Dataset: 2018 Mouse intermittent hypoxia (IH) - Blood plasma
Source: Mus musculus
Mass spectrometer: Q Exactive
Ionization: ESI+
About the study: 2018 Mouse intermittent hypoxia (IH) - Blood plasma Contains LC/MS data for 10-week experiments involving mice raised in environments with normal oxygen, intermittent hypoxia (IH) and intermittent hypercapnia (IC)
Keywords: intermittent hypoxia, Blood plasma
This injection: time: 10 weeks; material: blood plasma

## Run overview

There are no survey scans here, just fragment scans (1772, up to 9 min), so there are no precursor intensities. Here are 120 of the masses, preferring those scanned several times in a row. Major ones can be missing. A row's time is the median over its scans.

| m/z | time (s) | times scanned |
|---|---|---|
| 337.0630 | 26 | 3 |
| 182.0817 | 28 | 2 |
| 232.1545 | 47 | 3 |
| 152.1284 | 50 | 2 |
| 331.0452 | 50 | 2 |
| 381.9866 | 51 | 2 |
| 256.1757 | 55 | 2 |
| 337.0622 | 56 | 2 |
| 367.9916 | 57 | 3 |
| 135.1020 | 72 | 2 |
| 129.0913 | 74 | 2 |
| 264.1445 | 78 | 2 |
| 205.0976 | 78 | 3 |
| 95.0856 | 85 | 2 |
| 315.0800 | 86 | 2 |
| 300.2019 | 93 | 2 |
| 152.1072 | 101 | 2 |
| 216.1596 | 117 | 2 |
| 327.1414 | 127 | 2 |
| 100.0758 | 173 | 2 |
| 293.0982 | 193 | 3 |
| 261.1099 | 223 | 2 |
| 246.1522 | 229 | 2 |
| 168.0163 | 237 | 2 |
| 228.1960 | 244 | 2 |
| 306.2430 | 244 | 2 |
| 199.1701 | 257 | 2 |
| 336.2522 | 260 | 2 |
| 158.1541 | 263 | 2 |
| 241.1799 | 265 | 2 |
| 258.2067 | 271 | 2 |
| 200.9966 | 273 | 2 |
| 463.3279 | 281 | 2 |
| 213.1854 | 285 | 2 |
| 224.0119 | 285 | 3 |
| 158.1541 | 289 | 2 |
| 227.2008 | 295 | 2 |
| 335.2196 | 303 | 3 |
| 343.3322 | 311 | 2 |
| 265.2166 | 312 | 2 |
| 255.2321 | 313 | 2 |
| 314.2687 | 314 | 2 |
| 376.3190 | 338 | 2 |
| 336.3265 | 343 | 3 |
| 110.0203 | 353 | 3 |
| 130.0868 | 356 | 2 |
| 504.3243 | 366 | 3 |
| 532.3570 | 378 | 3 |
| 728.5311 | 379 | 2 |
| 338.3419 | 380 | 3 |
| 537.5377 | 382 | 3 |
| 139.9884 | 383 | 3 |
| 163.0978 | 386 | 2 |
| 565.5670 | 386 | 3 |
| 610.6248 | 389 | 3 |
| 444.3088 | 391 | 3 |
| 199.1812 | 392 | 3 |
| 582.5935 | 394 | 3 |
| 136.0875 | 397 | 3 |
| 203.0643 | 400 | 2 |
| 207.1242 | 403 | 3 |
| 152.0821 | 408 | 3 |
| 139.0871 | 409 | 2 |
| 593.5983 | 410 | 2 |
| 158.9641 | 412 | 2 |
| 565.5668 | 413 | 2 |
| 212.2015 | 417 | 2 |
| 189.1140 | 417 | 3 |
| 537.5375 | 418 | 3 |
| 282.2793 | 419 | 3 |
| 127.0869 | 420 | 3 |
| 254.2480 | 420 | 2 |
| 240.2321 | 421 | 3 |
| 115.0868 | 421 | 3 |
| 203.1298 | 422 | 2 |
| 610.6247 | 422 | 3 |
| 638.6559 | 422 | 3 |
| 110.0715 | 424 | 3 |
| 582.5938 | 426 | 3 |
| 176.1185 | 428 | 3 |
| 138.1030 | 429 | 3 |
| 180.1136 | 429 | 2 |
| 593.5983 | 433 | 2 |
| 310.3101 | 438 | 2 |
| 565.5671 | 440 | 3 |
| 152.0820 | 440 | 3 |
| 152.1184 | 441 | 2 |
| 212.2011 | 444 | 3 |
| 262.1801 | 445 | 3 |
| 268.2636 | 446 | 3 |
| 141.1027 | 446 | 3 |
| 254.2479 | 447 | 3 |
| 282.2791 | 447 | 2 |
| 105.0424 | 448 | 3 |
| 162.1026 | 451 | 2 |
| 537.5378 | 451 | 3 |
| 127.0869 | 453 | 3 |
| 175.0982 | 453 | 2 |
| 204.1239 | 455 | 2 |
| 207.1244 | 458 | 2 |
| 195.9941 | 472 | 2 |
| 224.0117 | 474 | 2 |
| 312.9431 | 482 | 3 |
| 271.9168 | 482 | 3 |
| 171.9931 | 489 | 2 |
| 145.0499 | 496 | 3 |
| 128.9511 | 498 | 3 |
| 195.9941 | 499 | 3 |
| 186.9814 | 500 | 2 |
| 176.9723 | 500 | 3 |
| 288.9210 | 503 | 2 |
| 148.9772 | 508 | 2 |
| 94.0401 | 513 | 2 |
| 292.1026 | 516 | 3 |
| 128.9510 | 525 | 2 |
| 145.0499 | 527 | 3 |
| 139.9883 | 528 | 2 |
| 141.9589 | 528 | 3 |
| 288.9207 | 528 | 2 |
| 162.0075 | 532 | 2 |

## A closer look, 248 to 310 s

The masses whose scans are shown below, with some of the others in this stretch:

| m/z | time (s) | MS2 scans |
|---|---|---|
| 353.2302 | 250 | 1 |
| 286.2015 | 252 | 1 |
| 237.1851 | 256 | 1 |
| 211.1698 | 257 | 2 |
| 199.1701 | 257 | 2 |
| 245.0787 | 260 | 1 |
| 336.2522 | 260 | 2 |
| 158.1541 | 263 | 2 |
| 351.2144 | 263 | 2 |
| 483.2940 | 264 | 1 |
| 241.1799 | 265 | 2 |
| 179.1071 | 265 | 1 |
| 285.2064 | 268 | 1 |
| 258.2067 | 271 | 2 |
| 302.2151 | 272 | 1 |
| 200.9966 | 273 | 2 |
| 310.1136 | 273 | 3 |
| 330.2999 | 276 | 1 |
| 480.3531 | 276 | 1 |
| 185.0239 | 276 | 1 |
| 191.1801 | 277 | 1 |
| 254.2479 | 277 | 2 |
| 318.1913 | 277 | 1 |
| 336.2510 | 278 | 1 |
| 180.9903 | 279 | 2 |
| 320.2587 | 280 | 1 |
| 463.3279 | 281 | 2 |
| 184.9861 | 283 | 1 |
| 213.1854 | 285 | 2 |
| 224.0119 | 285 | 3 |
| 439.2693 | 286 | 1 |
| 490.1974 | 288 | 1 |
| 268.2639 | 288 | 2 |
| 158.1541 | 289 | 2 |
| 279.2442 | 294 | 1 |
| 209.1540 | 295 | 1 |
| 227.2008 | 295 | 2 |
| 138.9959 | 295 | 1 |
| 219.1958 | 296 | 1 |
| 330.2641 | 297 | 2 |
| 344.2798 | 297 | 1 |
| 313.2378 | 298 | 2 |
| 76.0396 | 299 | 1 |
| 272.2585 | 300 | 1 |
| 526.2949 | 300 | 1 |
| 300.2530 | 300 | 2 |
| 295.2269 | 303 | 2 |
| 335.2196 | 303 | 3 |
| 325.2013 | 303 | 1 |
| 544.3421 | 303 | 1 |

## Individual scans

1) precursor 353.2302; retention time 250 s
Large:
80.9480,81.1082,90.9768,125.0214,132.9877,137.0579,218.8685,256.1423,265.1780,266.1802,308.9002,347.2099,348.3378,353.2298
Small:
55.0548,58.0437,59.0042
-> Ion formula C18H34NaO5+; adduct and structure open. A better scan would help confirm this.

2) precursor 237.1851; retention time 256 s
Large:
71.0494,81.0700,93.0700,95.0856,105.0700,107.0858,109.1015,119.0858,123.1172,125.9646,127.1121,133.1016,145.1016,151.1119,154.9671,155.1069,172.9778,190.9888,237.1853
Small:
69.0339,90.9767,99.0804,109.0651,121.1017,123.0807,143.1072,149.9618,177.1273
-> Ion formula C15H25O2+; adduct and structure open.
Assigned peaks:
  237.1853 C15H25O2+ precursor
  177.1273 C12H17O+ (C3H8O lost)
  155.1069 C9H15O2+ (C6H10 lost)
  151.1119 C10H15O+ (C5H10O lost)
  143.1072 C8H15O2+ (C7H10 lost)
  133.1016 C10H13+ (C5H12O2 lost)
  127.1121 C8H15O+ (C7H10O lost)
  123.1172 C9H15+ (C6H10O2 lost)
  123.0807 C8H11O+ (C7H14O lost)
  121.1017 C9H13+ (C6H12O2 lost)
  119.0858 C9H11+ (C6H14O2 lost)
  109.1015 C8H13+ (C7H12O2 lost)
  109.0651 C7H9O+ (C8H16O lost)
  107.0858 C8H11+ (C7H14O2 lost)
  105.0700 C8H9+ (C7H16O2 lost)
  99.0804 C6H11O+ (C9H14O lost)
  95.0856 C7H11+ (C8H14O2 lost)
  93.0700 C7H9+ (C8H16O2 lost)
  81.0700 C6H9+ (C9H16O2 lost)
  71.0494 C4H7O+ (C11H18O lost)
  69.0339 C4H5O+ (C11H20O lost)

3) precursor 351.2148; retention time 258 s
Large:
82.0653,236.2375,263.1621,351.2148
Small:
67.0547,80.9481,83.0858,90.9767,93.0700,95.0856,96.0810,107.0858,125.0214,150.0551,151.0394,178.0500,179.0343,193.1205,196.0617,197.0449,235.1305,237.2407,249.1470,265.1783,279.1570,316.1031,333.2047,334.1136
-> Ion C18H32NaO5+, likely [M+Na]+ of C18H32O5; structure open. Much of the strong signal is not assigned to this ion.

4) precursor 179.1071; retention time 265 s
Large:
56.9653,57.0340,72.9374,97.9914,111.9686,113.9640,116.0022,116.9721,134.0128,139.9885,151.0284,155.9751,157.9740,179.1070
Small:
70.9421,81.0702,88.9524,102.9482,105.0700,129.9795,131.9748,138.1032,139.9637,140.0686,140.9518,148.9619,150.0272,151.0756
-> Tentative composition C11H15O2+. May be an in-source fragment. Much of the strong signal is not assigned to this ion.

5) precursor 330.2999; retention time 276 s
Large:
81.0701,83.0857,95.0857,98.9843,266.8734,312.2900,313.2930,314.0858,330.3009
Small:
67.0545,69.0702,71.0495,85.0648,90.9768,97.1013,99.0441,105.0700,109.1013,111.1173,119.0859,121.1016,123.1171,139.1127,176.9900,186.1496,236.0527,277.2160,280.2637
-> Ion formula C19H40NO3+; adduct and structure open. A better scan would help confirm this. Much of the strong signal is not assigned to this ion.

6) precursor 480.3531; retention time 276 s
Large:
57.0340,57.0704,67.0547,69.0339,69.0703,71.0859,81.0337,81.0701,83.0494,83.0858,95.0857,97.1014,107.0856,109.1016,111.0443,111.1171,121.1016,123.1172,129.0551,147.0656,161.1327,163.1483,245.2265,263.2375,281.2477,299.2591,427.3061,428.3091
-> Tentative composition C24H50NO8+. Another ion of the same compound would help confirm this.
Assigned peaks:
  427.3061 C24H43O6+ (2 H2O + NH3 lost)
  299.2591 C18H35O3+ (C6H15NO5 lost)
  263.2375 C18H31O+
  245.2265 C18H29+
  163.1483 C12H19+
  161.1327 C12H17+
  147.0656 C6H11O4+
  129.0551 C6H9O3+
  123.1172 C9H15+
  121.1016 C9H13+
  111.1171 C8H15+
  111.0443 C6H7O2+
  109.1016 C8H13+
  107.0856 C8H11+
  97.1014 C7H13+
  95.0857 C7H11+
  83.0858 C6H11+
  83.0494 C5H7O+
  81.0701 C6H9+
  81.0337 C5H5O+
  71.0859 C5H11+
  69.0703 C5H9+
  69.0339 C4H5O+
  67.0547 C5H7+
  57.0704 C4H9+
  57.0340 C3H5O+

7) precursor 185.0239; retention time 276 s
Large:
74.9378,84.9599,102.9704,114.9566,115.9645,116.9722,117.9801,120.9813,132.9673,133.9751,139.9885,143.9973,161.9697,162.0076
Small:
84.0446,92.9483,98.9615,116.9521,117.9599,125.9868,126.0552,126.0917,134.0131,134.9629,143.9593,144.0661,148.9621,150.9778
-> Likely inorganic or metal-containing ion.

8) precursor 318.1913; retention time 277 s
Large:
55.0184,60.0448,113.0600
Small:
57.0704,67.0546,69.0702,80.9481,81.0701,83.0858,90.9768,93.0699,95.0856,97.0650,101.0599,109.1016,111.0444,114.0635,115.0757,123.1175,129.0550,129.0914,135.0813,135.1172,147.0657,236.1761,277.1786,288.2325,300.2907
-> Ion C15H28NO6+, likely [M+NH4]+ of C15H24O6; structure open.
Assigned peaks:
  129.0914 C7H13O2+ (C8H15NO4 lost)
  113.0600 C6H9O2+
  95.0856 C7H11+
  81.0701 C6H9+
  55.0184 C3H3O+
Ranked candidates for C15H24O6 [M+NH4]+:
  2-[2-(2-prop-2-enoyloxypropoxy)propoxy]propyl prop-2-enoate, C=CC(=O)OCC(C)OCC(C)OCC(C)OC(=O)C=C: 22%
  C=CC(=O)OCC(C)OCC(C)OC(C)COC(=O)C=C: 17%
  C=CC(=O)OC(C)COCC(C)OCC(C)OC(=O)C=C: 10%
  3-[3-(3-prop-2-enoyloxypropoxy)propoxy]propyl prop-2-enoate, C=CC(=O)OCCCOCCCOCCCOC(=O)C=C: 4%
  none of these: 47%

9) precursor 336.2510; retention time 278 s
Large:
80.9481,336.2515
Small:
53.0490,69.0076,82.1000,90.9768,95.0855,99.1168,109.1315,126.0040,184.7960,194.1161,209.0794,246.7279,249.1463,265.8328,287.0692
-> Tentative composition C18H35NNaO3+. Another ion of the same compound would help confirm this.

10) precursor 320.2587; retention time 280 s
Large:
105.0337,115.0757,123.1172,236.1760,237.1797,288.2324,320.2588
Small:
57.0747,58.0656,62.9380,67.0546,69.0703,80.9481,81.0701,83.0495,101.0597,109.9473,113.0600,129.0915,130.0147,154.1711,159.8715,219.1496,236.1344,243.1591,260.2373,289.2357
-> Ion formula C20H34NO2+; adduct and structure open.
Assigned peaks:
  320.2588 C20H34NO2+ precursor
  288.2324 C19H30NO+ (CH4O lost)
  260.2373 C18H30N+ (C2H4O2 lost)
  129.0915 C7H13O2+ (C13H21N lost)
  123.1172 C9H15+ (C11H19NO2 lost)
  115.0757 C6H11O2+
  113.0600 C6H9O2+
  105.0337 C7H5O+
  83.0495 C5H7O+
  81.0701 C6H9+
  69.0703 C5H9+
  67.0546 C5H7+
  58.0656 C3H8N+

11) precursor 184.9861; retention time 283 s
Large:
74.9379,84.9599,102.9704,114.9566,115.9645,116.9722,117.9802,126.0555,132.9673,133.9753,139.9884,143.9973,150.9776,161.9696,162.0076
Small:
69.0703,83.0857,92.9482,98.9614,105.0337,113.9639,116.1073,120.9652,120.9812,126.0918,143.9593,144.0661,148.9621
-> Likely inorganic or metal-containing ion.

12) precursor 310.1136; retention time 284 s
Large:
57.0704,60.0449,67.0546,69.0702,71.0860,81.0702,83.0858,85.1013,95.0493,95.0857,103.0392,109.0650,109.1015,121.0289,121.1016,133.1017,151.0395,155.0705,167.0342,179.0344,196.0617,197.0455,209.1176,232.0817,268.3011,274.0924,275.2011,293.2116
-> Tentatively N-acetylneuraminate, CC(=O)NC1C(O)CC(O)(C(=O)O)OC1C(O)C(O)CO or a related isomer (C11H19NO9, [M+H]+). Likely class: Organooxygen compounds.
Assigned peaks:
  274.0924 C11H16NO7+ (2 H2O lost)
  232.0817 C9H14NO6+ (C2H6O3 lost)
  197.0455 C9H9O5+
  196.0617 C9H10NO4+
  179.0344 C9H7O4+
  167.0342 C8H7O4+
  155.0705 C8H11O3+ (C3H9NO6 lost)
  151.0395 C8H7O3+
  133.1017 C10H13+
  121.1016 C9H13+ (C2H7NO9 lost)
  121.0289 C7H5O2+
  109.1015 C8H13+
  109.0650 C7H9O+
  103.0392 C4H7O3+
  95.0857 C7H11+
  95.0493 C6H7O+
  85.1013 C6H13+
  83.0858 C6H11+
  81.0702 C6H9+
  71.0860 C5H11+
  69.0702 C5H9+
  67.0546 C5H7+
  60.0449 C2H6NO+
  57.0704 C4H9+
Ranked candidates for C11H19NO9 [M+H]+:
  N-acetylneuraminate, CC(=O)NC1C(O)CC(O)(C(=O)O)OC1C(O)C(O)CO: 38%
  Aceneuramic acid, CC(=O)NC(C(O)CC(=O)C(=O)O)C(O)C(O)C(O)CO: 21%
  CC(=O)NC1C(O)CC(O)(C(=O)O)OC(CO)C(O)C1O: 6%
  CC(=O)NC(C(O)C(O)CO)C1OC(O)(C(=O)O)CC1O: 5%
  CC(=O)NC1C(O)CC(O)(C(=O)O)OC(C(O)CO)C1O: 5%
  none of these: 25%

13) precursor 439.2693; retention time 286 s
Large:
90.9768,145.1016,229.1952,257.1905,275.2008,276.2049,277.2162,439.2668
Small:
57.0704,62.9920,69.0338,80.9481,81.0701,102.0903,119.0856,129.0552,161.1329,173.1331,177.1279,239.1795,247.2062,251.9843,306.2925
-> Precursor loses C6H10O5 to 277.2162. Tentative formulas, best first: C24H39O7+ 0.67. If right, neutral C24H38O7, [M+H]+. If C24H39O7+: assigned product ions: 277.2162 C18H29O2+, 275.2008 C18H27O2+, 257.1905 C18H25O+, 247.2062 C17H27O+, 239.1795 C18H23+, 229.1952 C17H25+, 177.1279 C12H17O+, 173.1331 C13H17+, 161.1329 C12H17+, 145.1016 C11H13+, 129.0552 C6H9O3+, 119.0856 C9H11+, 81.0701 C6H9+, 69.0338 C4H5O+.

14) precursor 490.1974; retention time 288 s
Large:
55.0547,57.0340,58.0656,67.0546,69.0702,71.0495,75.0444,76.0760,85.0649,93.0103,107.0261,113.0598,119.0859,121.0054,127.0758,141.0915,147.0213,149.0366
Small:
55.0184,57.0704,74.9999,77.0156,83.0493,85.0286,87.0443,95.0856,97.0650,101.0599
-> Low-mass fragments fit 141.0915 C8H13O2+, 127.0758 C7H11O2+, 119.0859 C9H11+, 113.0598 C6H9O2+, 101.0599 C5H9O2+, 95.0856 C7H11+, 87.0443 C4H7O2+, 85.0649 C5H9O+, 85.0286 C4H5O2+, 83.0493 C5H7O+, 76.0760 C3H10NO+, 75.0444 C3H7O2+, 71.0495 C4H7O+, 69.0702 C5H9+, 67.0546 C5H7+, 58.0656 C3H8N+, 57.0704 C4H9+, 57.0340 C3H5O+, 55.0547 C4H7+.

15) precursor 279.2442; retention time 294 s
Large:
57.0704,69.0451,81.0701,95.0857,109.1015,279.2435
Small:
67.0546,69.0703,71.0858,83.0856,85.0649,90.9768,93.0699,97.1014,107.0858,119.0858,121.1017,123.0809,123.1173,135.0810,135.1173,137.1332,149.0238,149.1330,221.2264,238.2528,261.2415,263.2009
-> Low-mass fragments fit 149.1330 C11H17+, 137.1332 C10H17+, 135.1173 C10H15+, 135.0810 C9H11O+, 123.1173 C9H15+, 123.0809 C8H11O+, 121.1017 C9H13+, 119.0858 C9H11+, 109.1015 C8H13+, 107.0858 C8H11+, 97.1014 C7H13+, 95.0857 C7H11+, 93.0699 C7H9+, 85.0649 C5H9O+, 83.0856 C6H11+, 81.0701 C6H9+, 71.0858 C5H11+, 69.0703 C5H9+, 69.0451 C3H5N2+, 67.0546 C5H7+, 57.0704 C4H9+. Tentative formulas, best first: C17H31N2O+ 0.17.

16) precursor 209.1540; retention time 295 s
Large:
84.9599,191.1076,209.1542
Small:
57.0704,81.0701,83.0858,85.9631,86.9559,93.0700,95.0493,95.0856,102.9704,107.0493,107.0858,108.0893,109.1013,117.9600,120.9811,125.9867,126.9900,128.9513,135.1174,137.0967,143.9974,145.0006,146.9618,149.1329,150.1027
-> Ion formula C13H21O2+; adduct and structure open. A better scan would help confirm this.

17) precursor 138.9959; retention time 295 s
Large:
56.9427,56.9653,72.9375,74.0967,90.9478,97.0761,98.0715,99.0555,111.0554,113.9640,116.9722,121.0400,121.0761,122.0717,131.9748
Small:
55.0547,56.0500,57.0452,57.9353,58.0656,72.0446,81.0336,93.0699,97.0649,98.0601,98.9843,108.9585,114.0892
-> Unassigned.

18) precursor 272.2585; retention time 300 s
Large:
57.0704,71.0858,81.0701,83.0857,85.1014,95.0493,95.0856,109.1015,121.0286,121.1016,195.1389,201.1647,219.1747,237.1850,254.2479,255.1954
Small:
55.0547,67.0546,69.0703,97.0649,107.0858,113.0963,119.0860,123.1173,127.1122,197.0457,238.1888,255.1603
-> Ion formula C16H34NO2+; adduct and structure open.

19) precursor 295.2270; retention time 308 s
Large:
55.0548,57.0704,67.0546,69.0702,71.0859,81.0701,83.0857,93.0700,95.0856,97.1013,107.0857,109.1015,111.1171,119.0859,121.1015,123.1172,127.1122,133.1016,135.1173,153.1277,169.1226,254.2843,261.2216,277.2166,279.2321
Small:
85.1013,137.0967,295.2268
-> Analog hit: FA 18:2;O | [M+H-H2O]+ | delta +15.9949 | +O. Ion formula C18H31O3+. Reads as an extra oxygen (hydroxylated or oxidized form). The scaffold is a hypothesis.
Assigned peaks:
  295.2268 C18H31O3+ precursor
  277.2166 C18H29O2+ (H2O lost)
  169.1226 C10H17O2+ (C8H14O lost)
  153.1277 C10H17O+ (C8H14O2 lost)
  137.0967 C9H13O+ (C9H18O2 lost)
  135.1173 C10H15+ (C8H16O3 lost)
  133.1016 C10H13+ (C8H18O3 lost)
  127.1122 C8H15O+ (C10H16O2 lost)
  123.1172 C9H15+ (C9H16O3 lost)
  121.1015 C9H13+ (C9H18O3 lost)
  119.0859 C9H11+ (C9H20O3 lost)
  111.1171 C8H15+ (C10H16O3 lost)
  109.1015 C8H13+ (C10H18O3 lost)
  107.0857 C8H11+ (C10H20O3 lost)
  97.1013 C7H13+ (C11H18O3 lost)
  95.0856 C7H11+
  93.0700 C7H9+
  83.0857 C6H11+
  81.0701 C6H9+
  71.0859 C5H11+
  69.0702 C5H9+
  67.0546 C5H7+
  57.0704 C4H9+
  55.0548 C4H7+

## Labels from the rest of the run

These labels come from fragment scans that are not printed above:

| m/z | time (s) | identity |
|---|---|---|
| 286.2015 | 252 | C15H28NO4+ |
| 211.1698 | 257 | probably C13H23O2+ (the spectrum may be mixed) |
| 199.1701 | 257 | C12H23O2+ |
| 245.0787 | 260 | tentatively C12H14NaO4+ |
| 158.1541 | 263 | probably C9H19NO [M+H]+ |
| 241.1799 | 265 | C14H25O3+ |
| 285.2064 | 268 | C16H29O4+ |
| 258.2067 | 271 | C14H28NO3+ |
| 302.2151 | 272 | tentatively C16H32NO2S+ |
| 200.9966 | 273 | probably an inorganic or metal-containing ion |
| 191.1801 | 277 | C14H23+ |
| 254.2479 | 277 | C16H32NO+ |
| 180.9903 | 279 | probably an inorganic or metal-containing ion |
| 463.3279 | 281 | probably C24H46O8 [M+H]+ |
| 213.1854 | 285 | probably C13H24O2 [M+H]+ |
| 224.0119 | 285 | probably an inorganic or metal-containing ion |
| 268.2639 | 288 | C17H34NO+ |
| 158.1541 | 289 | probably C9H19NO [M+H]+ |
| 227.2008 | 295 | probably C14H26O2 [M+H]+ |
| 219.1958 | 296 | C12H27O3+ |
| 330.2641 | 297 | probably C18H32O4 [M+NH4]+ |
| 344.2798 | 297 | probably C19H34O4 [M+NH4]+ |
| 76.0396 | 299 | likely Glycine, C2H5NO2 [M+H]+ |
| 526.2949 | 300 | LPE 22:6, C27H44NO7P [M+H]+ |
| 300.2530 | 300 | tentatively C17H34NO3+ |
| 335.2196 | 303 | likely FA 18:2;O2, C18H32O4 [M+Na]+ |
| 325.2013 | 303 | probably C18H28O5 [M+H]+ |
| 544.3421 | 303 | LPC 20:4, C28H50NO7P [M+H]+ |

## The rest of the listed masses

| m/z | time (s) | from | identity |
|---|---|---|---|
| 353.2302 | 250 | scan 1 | probably C18H34NaO5+ |
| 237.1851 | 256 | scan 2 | C15H25O2+ |
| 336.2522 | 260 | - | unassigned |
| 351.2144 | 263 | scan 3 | probably C18H32O5 [M+Na]+ (the spectrum may be mixed) |
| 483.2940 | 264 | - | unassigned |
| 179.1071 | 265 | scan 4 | tentatively C11H15O2+ (the spectrum may be mixed) |
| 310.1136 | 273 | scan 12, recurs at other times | tentatively N-acetylneuraminate or an isomer, C11H19NO9 [M+H]+ (perhaps background, or a peak's tail) |
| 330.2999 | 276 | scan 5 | probably C19H40NO3+ (the spectrum may be mixed) |
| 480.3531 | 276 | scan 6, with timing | probably [M+NH4]+ of the molecule that gives 463.3279 (C24H46O8) |
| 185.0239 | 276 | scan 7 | probably an inorganic or metal-containing ion |
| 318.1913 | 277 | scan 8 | probably C15H24O6 [M+NH4]+ |
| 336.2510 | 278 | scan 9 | tentatively C18H35NNaO3+ |
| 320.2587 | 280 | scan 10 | C20H34NO2+ |
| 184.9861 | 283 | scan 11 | probably an inorganic or metal-containing ion |
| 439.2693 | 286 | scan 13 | unassigned |
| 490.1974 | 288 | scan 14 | unassigned |
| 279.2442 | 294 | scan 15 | unassigned |
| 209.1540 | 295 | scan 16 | probably C13H21O2+ |
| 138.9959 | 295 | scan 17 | unassigned |
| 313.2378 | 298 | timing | probably [M+H]+ of the molecule that gives 335.2196 (likely FA 18:2;O2) |
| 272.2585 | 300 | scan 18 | probably C16H34NO2+ |
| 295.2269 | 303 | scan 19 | C18H31O3+ |

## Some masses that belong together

- At 281 s, 2 masses probably come from one molecule, C24H46O8: 463.3279 [M+H]+ and 480.3531 [M+NH4]+.
- At 303 s, 2 masses probably come from one molecule, likely FA 18:2;O2 (C18H32O4): 335.2196 [M+Na]+ and 313.2378 [M+H]+.